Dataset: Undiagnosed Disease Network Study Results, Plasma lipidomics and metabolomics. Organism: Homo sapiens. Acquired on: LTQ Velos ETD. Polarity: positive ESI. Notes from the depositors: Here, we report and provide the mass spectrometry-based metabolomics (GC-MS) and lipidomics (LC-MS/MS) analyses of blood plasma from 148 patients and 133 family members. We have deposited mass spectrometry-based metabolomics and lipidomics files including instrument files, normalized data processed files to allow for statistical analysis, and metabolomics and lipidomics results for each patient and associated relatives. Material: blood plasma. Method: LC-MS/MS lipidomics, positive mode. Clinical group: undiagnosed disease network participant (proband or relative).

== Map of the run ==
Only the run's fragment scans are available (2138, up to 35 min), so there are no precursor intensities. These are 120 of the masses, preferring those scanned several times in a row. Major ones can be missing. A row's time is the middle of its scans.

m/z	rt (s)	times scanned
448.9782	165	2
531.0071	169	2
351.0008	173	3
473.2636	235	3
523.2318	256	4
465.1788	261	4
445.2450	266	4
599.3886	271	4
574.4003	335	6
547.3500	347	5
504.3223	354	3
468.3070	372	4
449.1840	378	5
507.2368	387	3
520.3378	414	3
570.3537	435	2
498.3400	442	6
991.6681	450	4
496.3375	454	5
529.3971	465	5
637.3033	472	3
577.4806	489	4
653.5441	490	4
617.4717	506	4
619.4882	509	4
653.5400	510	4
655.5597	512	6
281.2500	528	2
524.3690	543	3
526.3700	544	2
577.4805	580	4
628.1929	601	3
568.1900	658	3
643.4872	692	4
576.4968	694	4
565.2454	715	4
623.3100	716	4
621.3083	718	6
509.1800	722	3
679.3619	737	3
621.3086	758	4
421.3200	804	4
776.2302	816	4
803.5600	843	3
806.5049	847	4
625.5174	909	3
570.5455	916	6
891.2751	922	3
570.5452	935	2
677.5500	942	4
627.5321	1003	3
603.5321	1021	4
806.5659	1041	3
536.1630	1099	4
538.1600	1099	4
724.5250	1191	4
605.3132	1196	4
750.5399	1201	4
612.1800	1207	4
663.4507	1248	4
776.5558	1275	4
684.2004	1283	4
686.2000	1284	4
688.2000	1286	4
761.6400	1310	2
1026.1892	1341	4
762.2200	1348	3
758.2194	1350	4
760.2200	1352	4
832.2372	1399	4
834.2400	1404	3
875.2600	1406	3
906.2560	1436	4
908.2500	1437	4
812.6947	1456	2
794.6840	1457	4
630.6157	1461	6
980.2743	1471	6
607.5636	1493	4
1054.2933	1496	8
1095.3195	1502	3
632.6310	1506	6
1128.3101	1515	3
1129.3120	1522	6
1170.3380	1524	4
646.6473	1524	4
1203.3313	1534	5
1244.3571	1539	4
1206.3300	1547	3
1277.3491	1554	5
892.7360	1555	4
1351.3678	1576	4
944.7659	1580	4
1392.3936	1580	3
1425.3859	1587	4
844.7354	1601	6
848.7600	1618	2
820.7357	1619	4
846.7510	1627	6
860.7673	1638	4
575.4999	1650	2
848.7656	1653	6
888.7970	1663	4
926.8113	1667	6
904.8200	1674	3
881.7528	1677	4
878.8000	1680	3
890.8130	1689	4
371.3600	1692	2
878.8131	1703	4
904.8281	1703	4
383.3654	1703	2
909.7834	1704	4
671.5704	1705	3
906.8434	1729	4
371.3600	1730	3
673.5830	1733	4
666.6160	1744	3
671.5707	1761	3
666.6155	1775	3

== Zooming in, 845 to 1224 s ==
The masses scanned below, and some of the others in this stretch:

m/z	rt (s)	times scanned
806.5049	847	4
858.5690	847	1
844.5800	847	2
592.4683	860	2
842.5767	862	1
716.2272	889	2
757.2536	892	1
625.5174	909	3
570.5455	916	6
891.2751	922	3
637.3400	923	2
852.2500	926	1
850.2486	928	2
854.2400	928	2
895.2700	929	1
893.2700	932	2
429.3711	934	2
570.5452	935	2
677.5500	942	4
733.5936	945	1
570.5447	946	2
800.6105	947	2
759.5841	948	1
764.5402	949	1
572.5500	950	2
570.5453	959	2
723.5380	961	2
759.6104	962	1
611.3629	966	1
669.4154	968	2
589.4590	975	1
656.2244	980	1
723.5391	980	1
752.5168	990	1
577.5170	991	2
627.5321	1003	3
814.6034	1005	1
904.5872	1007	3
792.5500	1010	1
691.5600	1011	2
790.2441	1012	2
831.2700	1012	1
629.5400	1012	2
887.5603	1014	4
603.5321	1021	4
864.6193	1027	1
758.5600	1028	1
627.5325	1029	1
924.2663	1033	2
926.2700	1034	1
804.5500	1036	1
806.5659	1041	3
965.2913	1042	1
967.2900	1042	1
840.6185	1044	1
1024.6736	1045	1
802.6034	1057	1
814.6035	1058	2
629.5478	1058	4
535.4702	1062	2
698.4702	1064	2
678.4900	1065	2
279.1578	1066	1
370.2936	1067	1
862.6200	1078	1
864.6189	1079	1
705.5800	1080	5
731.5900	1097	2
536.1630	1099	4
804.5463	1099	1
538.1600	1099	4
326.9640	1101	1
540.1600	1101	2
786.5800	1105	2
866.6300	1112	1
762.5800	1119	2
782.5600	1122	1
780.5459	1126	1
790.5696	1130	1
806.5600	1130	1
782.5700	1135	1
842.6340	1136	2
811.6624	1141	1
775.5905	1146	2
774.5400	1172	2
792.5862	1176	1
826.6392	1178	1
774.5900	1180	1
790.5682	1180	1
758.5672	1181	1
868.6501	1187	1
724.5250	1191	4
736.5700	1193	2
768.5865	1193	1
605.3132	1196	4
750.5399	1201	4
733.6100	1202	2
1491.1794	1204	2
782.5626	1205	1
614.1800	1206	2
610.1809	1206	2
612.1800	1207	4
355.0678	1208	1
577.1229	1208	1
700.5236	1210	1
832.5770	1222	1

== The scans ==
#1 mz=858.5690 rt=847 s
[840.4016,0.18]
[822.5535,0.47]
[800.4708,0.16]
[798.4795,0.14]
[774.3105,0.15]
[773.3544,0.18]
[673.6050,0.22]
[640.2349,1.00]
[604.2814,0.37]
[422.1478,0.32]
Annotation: Best ion formula, uncertain: C49H80NO11+. Much of the strong signal is not assigned to this ion.

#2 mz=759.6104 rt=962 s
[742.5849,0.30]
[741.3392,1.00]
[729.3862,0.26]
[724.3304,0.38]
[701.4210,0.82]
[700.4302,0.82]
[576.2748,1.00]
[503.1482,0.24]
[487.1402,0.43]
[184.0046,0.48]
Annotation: Mass differences fit NH3 to 742.5849.

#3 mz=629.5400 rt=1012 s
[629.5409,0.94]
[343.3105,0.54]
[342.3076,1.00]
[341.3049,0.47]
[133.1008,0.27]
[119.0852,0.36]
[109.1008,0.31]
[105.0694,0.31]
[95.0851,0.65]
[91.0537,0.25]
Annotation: Best ion formula, uncertain: C41H71O4+. The selected precursor is its M+2 isotope peak. (p = 0.76)

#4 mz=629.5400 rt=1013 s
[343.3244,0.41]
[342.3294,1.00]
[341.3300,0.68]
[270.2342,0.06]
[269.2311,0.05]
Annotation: Best ion formula, uncertain: C41H71O4+. The selected precursor is its M+2 isotope peak.

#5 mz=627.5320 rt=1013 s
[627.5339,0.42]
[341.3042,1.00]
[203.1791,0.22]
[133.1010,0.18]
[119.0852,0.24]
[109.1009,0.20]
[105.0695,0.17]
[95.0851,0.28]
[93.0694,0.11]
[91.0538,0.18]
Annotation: Best ion formula, uncertain: C41H71O4+.
Peak assignments:
- 627.5339 C41H71O4+ precursor
- 341.3042 C21H41O3+
- 203.1791 C15H23+
- 133.1010 C10H13+
- 119.0852 C9H11+
- 109.1009 C8H13+
- 105.0695 C8H9+
- 95.0851 C7H11+
- 93.0694 C7H9+
- 91.0538 C7H7+

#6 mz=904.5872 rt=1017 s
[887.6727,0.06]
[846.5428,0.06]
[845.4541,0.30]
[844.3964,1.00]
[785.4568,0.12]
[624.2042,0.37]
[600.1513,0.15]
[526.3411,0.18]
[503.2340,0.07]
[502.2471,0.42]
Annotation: Best ion formula, uncertain: C47H87NO13P+. Much of the strong signal is not assigned to this ion.

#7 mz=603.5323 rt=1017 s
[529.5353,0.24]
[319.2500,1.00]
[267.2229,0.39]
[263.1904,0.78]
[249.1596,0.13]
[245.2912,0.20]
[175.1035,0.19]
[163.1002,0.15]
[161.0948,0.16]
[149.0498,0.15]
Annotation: Best ion formula, uncertain: C39H71O4+. Much of the strong signal is not assigned to this ion.

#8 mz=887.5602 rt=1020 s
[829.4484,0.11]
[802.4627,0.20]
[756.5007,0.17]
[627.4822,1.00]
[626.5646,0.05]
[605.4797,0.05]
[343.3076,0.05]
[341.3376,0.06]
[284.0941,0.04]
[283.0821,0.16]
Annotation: Probably PI 38:4, C47H83O13P, as [M+H]+. This scan alone may not settle the call. (p = 0.71).
Peak assignments:
- 802.4627 C41H71O13P+•
- 627.4822 C36H67O8+
- 605.4797 C37H65O6+
- 283.0821 C13H15O7+

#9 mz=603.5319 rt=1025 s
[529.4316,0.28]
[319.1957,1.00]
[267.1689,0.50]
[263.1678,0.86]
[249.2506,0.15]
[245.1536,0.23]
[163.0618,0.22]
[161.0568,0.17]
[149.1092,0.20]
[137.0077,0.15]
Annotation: Ion formula C39H71O4+; adduct and structure open. This scan alone may not settle the call. Much of the strong signal is not assigned to this ion.

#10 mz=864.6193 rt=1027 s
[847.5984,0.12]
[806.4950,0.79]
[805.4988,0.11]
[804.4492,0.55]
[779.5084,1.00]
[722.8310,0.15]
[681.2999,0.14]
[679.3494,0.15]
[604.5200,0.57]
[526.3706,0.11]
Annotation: Best ion formula, uncertain: C46H90NO11S+. This scan alone may not settle the call. Much of the strong signal is not assigned to this ion.

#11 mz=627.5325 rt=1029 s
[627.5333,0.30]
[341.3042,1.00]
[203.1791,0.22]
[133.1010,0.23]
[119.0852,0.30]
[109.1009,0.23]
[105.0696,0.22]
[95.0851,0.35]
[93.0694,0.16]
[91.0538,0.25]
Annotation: Best ion formula, uncertain: C41H71O4+.
Peak assignments:
- 627.5333 C41H71O4+ precursor
- 341.3042 C21H41O3+
- 203.1791 C15H23+
- 133.1010 C10H13+
- 119.0852 C9H11+
- 109.1009 C8H13+
- 105.0696 C8H9+
- 95.0851 C7H11+
- 93.0694 C7H9+
- 91.0538 C7H7+

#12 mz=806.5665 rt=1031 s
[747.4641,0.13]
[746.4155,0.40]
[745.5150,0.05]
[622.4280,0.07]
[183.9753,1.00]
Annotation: Best ion formula, uncertain: C46H81NO8P+.

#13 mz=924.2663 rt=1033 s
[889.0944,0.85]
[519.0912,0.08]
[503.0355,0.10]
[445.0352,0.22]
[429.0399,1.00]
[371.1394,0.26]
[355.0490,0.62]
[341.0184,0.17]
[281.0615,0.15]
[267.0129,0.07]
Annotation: Likely siloxane background ion. This scan alone may not settle the call. (p = 0.93)

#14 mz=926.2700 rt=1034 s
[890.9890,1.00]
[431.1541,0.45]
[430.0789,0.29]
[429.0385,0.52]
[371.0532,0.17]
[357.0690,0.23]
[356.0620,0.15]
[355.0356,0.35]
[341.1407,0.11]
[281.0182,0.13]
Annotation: Likely siloxane background ion. This scan alone may not settle the call. (p = 0.91)

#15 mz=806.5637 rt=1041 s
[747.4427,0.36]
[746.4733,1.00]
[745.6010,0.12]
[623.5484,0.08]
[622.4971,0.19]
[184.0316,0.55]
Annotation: Best ion formula, uncertain: C46H81NO8P+. This scan alone may not settle the call. Much of the strong signal is not assigned to this ion.

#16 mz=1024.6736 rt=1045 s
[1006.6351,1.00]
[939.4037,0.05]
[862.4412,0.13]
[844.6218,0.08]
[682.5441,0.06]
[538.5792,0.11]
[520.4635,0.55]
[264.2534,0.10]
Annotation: Best ion formula, uncertain: C52H98NO18+. This scan alone may not settle the call.

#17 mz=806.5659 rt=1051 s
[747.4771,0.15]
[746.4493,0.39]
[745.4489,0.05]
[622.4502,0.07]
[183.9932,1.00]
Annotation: Ion formula C46H81NO8P+; adduct and structure open. This scan alone may not settle the call.

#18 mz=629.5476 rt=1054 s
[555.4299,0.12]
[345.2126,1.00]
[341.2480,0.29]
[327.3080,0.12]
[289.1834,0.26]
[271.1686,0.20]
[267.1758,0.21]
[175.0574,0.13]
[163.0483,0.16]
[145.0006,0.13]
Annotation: Best ion formula, uncertain: C41H73O4+. Much of the strong signal is not assigned to this ion.

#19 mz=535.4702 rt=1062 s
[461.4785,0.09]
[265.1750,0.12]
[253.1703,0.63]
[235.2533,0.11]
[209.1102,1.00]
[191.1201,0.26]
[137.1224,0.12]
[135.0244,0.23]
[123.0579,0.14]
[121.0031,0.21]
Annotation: Ion formula C34H63O4+; adduct and structure open. This scan alone may not settle the call. Much of the strong signal is not assigned to this ion.

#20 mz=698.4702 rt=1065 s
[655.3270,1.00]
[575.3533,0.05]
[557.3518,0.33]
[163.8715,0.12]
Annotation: Ion formula C36H70NNaO8P+; adduct and structure open. This scan alone may not settle the call. Much of the strong signal is not assigned to this ion.

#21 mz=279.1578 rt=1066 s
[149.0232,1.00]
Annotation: Likely formula C16H22O4 ([M+H]+, ion C16H23O4+). (p = 0.79).
Possible structures for C16H22O4 [M+H]+ (probability):
- Dibutyl phthalate, CCCCOC(=O)c1ccccc1C(=O)OCCCC, p=0.27
- Diisobutyl phthalate, CC(C)COC(=O)c1ccccc1C(=O)OCC(C)C, p=0.07
- Octyl hydrogen phthalate, CCCCCCCCOC(=O)c1ccccc1C(=O)O, p=0.06
- other, p=0.60
Peak assignments:
- 149.0232 C8H5O3+

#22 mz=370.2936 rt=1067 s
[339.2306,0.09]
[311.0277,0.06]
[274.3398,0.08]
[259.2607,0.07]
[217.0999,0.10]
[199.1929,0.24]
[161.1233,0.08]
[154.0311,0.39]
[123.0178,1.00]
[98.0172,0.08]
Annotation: Best ion formula, uncertain: C21H40NO4+. Much of the strong signal is not assigned to this ion.

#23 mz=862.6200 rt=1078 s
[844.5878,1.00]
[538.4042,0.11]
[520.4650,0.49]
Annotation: Ion formula C46H88NO13+; adduct and structure open. This scan alone may not settle the call. (p = 0.97).
Peak assignments:
- 844.5878 C46H84O13+•

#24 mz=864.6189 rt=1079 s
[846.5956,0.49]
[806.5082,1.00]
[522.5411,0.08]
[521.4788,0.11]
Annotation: Best ion formula, uncertain: C46H88NO13+. The selected precursor is its M+2 isotope peak.

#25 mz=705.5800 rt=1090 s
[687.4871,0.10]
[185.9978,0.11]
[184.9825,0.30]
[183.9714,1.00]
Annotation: Best ion formula, uncertain: C40H82O7P+. This scan alone may not settle the call. Much of the strong signal is not assigned to this ion.

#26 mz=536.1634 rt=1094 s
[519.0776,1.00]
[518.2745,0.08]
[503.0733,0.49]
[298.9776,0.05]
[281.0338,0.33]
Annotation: Likely siloxane background ion. This scan alone may not settle the call. (p = 0.93)

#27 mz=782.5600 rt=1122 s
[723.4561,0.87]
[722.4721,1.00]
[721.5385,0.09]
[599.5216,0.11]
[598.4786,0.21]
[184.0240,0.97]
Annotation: Best ion formula, uncertain: C44H81NO8P+. Much of the strong signal is not assigned to this ion.

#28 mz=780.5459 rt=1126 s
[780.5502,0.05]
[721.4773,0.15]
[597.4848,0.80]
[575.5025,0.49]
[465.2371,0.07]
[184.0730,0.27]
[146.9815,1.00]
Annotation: Likely formula C42H80NO8P ([M+Na]+, ion C42H80NNaO8P+). (p = 0.83).
Peak assignments:
- 780.5502 C42H80NNaO8P+ precursor
- 721.4773 C39H71NaO8P+ loss of C3H9N
- 465.2371 C23H39NaO6P+
- 146.9815 C2H5NaO4P+

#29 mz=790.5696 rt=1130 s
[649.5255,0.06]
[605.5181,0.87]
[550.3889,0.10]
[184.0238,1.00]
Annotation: Best ion formula, uncertain: C46H81NO7P+. This scan alone may not settle the call.

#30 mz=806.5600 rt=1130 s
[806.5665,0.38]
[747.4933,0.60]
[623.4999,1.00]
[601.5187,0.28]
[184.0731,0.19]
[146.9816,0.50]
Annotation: Best ion formula, uncertain: C44H82NNaO8P+. (p = 0.71). Class: Glycerophospholipids. This scan alone may not settle the call.
Peak assignments:
- 806.5665 C44H82NNaO8P+ precursor
- 747.4933 C41H73NaO8P+ loss of C3H9N
- 146.9816 C2H5NaO4P+

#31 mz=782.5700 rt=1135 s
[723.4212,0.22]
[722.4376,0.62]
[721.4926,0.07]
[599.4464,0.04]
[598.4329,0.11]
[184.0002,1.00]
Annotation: Best ion formula, uncertain: C44H81NO8P+. This scan alone may not settle the call. (p = 0.72).
Peak assignments:
- 184.0002 C3H7NO6P+

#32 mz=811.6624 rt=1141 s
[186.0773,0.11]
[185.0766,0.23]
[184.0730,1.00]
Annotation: A weak lead: SM 42:3;O2, C47H91N2O6P, [M+H]+. (p = 0.58).
Peak assignments:
- 184.0730 C5H15NO4P+

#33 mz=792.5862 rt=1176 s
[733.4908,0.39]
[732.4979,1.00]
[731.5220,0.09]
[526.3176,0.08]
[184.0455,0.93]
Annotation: Best ion formula, uncertain: C46H83NO7P+. Much of the strong signal is not assigned to this ion.

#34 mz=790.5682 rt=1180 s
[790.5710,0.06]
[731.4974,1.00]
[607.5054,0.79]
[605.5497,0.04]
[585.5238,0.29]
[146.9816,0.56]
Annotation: Likely formula C44H82NO7P ([M+Na]+, ion C44H82NNaO7P+). (p = 0.75). Class: Glycerophospholipids.
Peak assignments:
- 790.5710 C44H82NNaO7P+ precursor
- 731.4974 C41H73NaO7P+ loss of C3H9N
- 146.9816 C2H5NaO4P+

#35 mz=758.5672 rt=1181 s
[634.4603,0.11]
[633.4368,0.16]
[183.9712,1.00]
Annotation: Best ion formula, uncertain: C42H81NO8P+. This scan alone may not settle the call. Much of the strong signal is not assigned to this ion.

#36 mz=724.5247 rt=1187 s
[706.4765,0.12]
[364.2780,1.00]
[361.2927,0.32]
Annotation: Ion formula C41H75NO7P+; adduct and structure open. This scan alone may not settle the call.

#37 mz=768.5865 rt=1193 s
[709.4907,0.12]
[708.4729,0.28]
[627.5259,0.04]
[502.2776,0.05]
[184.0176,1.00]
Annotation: Best ion formula, uncertain: C44H83NO7P+. This scan alone may not settle the call.

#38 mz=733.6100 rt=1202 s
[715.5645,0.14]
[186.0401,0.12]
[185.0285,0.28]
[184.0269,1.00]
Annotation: Best ion formula, uncertain: C41H84N2O6P+. The selected precursor is its M+2 isotope peak.

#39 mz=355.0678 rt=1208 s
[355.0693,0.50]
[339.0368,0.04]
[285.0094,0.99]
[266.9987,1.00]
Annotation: Likely siloxane background ion. (p = 0.95)

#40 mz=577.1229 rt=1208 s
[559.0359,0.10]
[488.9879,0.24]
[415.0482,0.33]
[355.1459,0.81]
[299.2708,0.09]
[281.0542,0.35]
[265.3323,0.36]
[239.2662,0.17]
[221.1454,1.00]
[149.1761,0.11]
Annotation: Likely siloxane background ion. This scan alone may not settle the call. (p = 0.93)

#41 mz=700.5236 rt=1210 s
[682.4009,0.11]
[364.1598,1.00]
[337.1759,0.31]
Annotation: Best ion formula, uncertain: C39H75NO7P+. This scan alone may not settle the call.

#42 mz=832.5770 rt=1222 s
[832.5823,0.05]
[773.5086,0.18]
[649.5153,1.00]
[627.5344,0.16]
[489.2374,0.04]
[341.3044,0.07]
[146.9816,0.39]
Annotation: A weak lead: PC 38:4, C46H84NO8P, [M+Na]+. (p = 0.50).
Peak assignments:
- 832.5823 C46H84NNaO8P+ precursor
- 773.5086 C43H75NaO8P+ loss of C3H9N
- 489.2374 C25H39NaO6P+
- 341.3044 C21H41O3+
- 146.9816 C2H5NaO4P+

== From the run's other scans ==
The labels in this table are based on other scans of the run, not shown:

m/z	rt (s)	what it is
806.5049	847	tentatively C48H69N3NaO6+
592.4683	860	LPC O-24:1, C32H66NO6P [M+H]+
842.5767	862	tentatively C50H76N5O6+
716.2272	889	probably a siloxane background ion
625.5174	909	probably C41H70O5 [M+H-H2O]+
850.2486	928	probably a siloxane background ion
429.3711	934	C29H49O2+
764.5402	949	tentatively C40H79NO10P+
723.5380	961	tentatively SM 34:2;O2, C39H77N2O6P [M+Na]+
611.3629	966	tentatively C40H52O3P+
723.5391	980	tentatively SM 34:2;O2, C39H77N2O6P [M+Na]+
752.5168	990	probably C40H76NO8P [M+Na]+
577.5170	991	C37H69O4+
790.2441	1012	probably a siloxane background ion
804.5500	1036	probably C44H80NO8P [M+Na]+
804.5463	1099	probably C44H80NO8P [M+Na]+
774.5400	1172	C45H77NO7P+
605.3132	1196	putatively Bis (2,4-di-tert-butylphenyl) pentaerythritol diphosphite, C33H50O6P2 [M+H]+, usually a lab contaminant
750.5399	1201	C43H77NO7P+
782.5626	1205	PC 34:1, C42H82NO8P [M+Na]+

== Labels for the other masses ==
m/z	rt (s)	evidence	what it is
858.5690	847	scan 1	tentatively C49H80NO11+ (the spectrum may be mixed)
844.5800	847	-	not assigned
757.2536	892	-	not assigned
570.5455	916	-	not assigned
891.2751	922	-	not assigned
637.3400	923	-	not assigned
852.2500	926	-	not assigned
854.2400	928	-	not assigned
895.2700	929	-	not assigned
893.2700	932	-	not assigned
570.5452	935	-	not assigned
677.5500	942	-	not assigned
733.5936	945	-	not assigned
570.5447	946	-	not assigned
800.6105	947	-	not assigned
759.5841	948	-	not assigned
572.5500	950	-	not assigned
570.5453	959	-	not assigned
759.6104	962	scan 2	not assigned
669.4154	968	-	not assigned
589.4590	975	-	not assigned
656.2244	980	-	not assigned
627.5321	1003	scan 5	tentatively C41H71O4+
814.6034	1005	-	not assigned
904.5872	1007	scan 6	tentatively C47H87NO13P+ (the spectrum may be mixed)
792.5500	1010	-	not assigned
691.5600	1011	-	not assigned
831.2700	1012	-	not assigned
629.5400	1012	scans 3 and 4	perhaps an isotope peak of C41H71O4+
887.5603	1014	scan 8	likely PI 38:4, C47H83O13P [M+H]+
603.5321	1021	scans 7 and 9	tentatively C39H71O4+ (the spectrum may be mixed)
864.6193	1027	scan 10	tentatively C46H90NO11S+ (the spectrum may be mixed)
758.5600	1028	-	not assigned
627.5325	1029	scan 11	tentatively C41H71O4+
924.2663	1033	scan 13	probably a siloxane background ion
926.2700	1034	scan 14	probably a siloxane background ion
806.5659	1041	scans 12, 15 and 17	tentatively C46H81NO8P+
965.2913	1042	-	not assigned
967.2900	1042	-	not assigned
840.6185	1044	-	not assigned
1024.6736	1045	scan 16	tentatively C52H98NO18+
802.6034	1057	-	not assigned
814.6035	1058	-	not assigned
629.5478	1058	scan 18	tentatively C41H73O4+ (the spectrum may be mixed)
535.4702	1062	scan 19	probably C34H63O4+ (the spectrum may be mixed)
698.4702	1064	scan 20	probably C36H70NNaO8P+ (the spectrum may be mixed)
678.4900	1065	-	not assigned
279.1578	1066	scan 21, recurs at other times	probably C16H22O4 [M+H]+ (perhaps background, or a peak's tail)
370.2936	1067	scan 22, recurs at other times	tentatively C21H40NO4+ (the spectrum may be mixed) (perhaps background, or a peak's tail)
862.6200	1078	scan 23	probably C46H88NO13+
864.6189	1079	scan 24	perhaps an isotope peak of C46H88NO13+
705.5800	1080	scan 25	tentatively C40H82O7P+ (the spectrum may be mixed)
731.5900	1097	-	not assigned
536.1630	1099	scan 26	probably a siloxane background ion
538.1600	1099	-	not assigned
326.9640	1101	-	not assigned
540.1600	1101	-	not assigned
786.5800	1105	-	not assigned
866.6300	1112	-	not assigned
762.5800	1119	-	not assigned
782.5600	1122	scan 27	tentatively C44H81NO8P+ (the spectrum may be mixed)
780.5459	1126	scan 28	probably C42H80NO8P [M+Na]+
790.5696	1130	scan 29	tentatively C46H81NO7P+
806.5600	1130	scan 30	tentatively C44H82NNaO8P+
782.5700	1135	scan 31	tentatively C44H81NO8P+
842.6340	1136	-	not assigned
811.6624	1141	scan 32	tentatively SM 42:3;O2, C47H91N2O6P [M+H]+
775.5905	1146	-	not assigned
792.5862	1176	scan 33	tentatively C46H83NO7P+ (the spectrum may be mixed)
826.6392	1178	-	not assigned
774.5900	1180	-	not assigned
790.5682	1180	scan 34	probably C44H82NO7P [M+Na]+
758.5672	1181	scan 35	tentatively C42H81NO8P+ (the spectrum may be mixed)
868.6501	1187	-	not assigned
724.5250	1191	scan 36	probably C41H75NO7P+
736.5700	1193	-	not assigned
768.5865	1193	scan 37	tentatively C44H83NO7P+
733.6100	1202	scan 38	perhaps an isotope peak of C41H84N2O6P+
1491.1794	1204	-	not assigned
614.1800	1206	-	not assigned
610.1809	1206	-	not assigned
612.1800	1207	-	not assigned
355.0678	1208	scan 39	probably a siloxane background ion
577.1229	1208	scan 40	probably a siloxane background ion
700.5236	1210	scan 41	tentatively C39H75NO7P+
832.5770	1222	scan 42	tentatively PC 38:4, C46H84NO8P [M+Na]+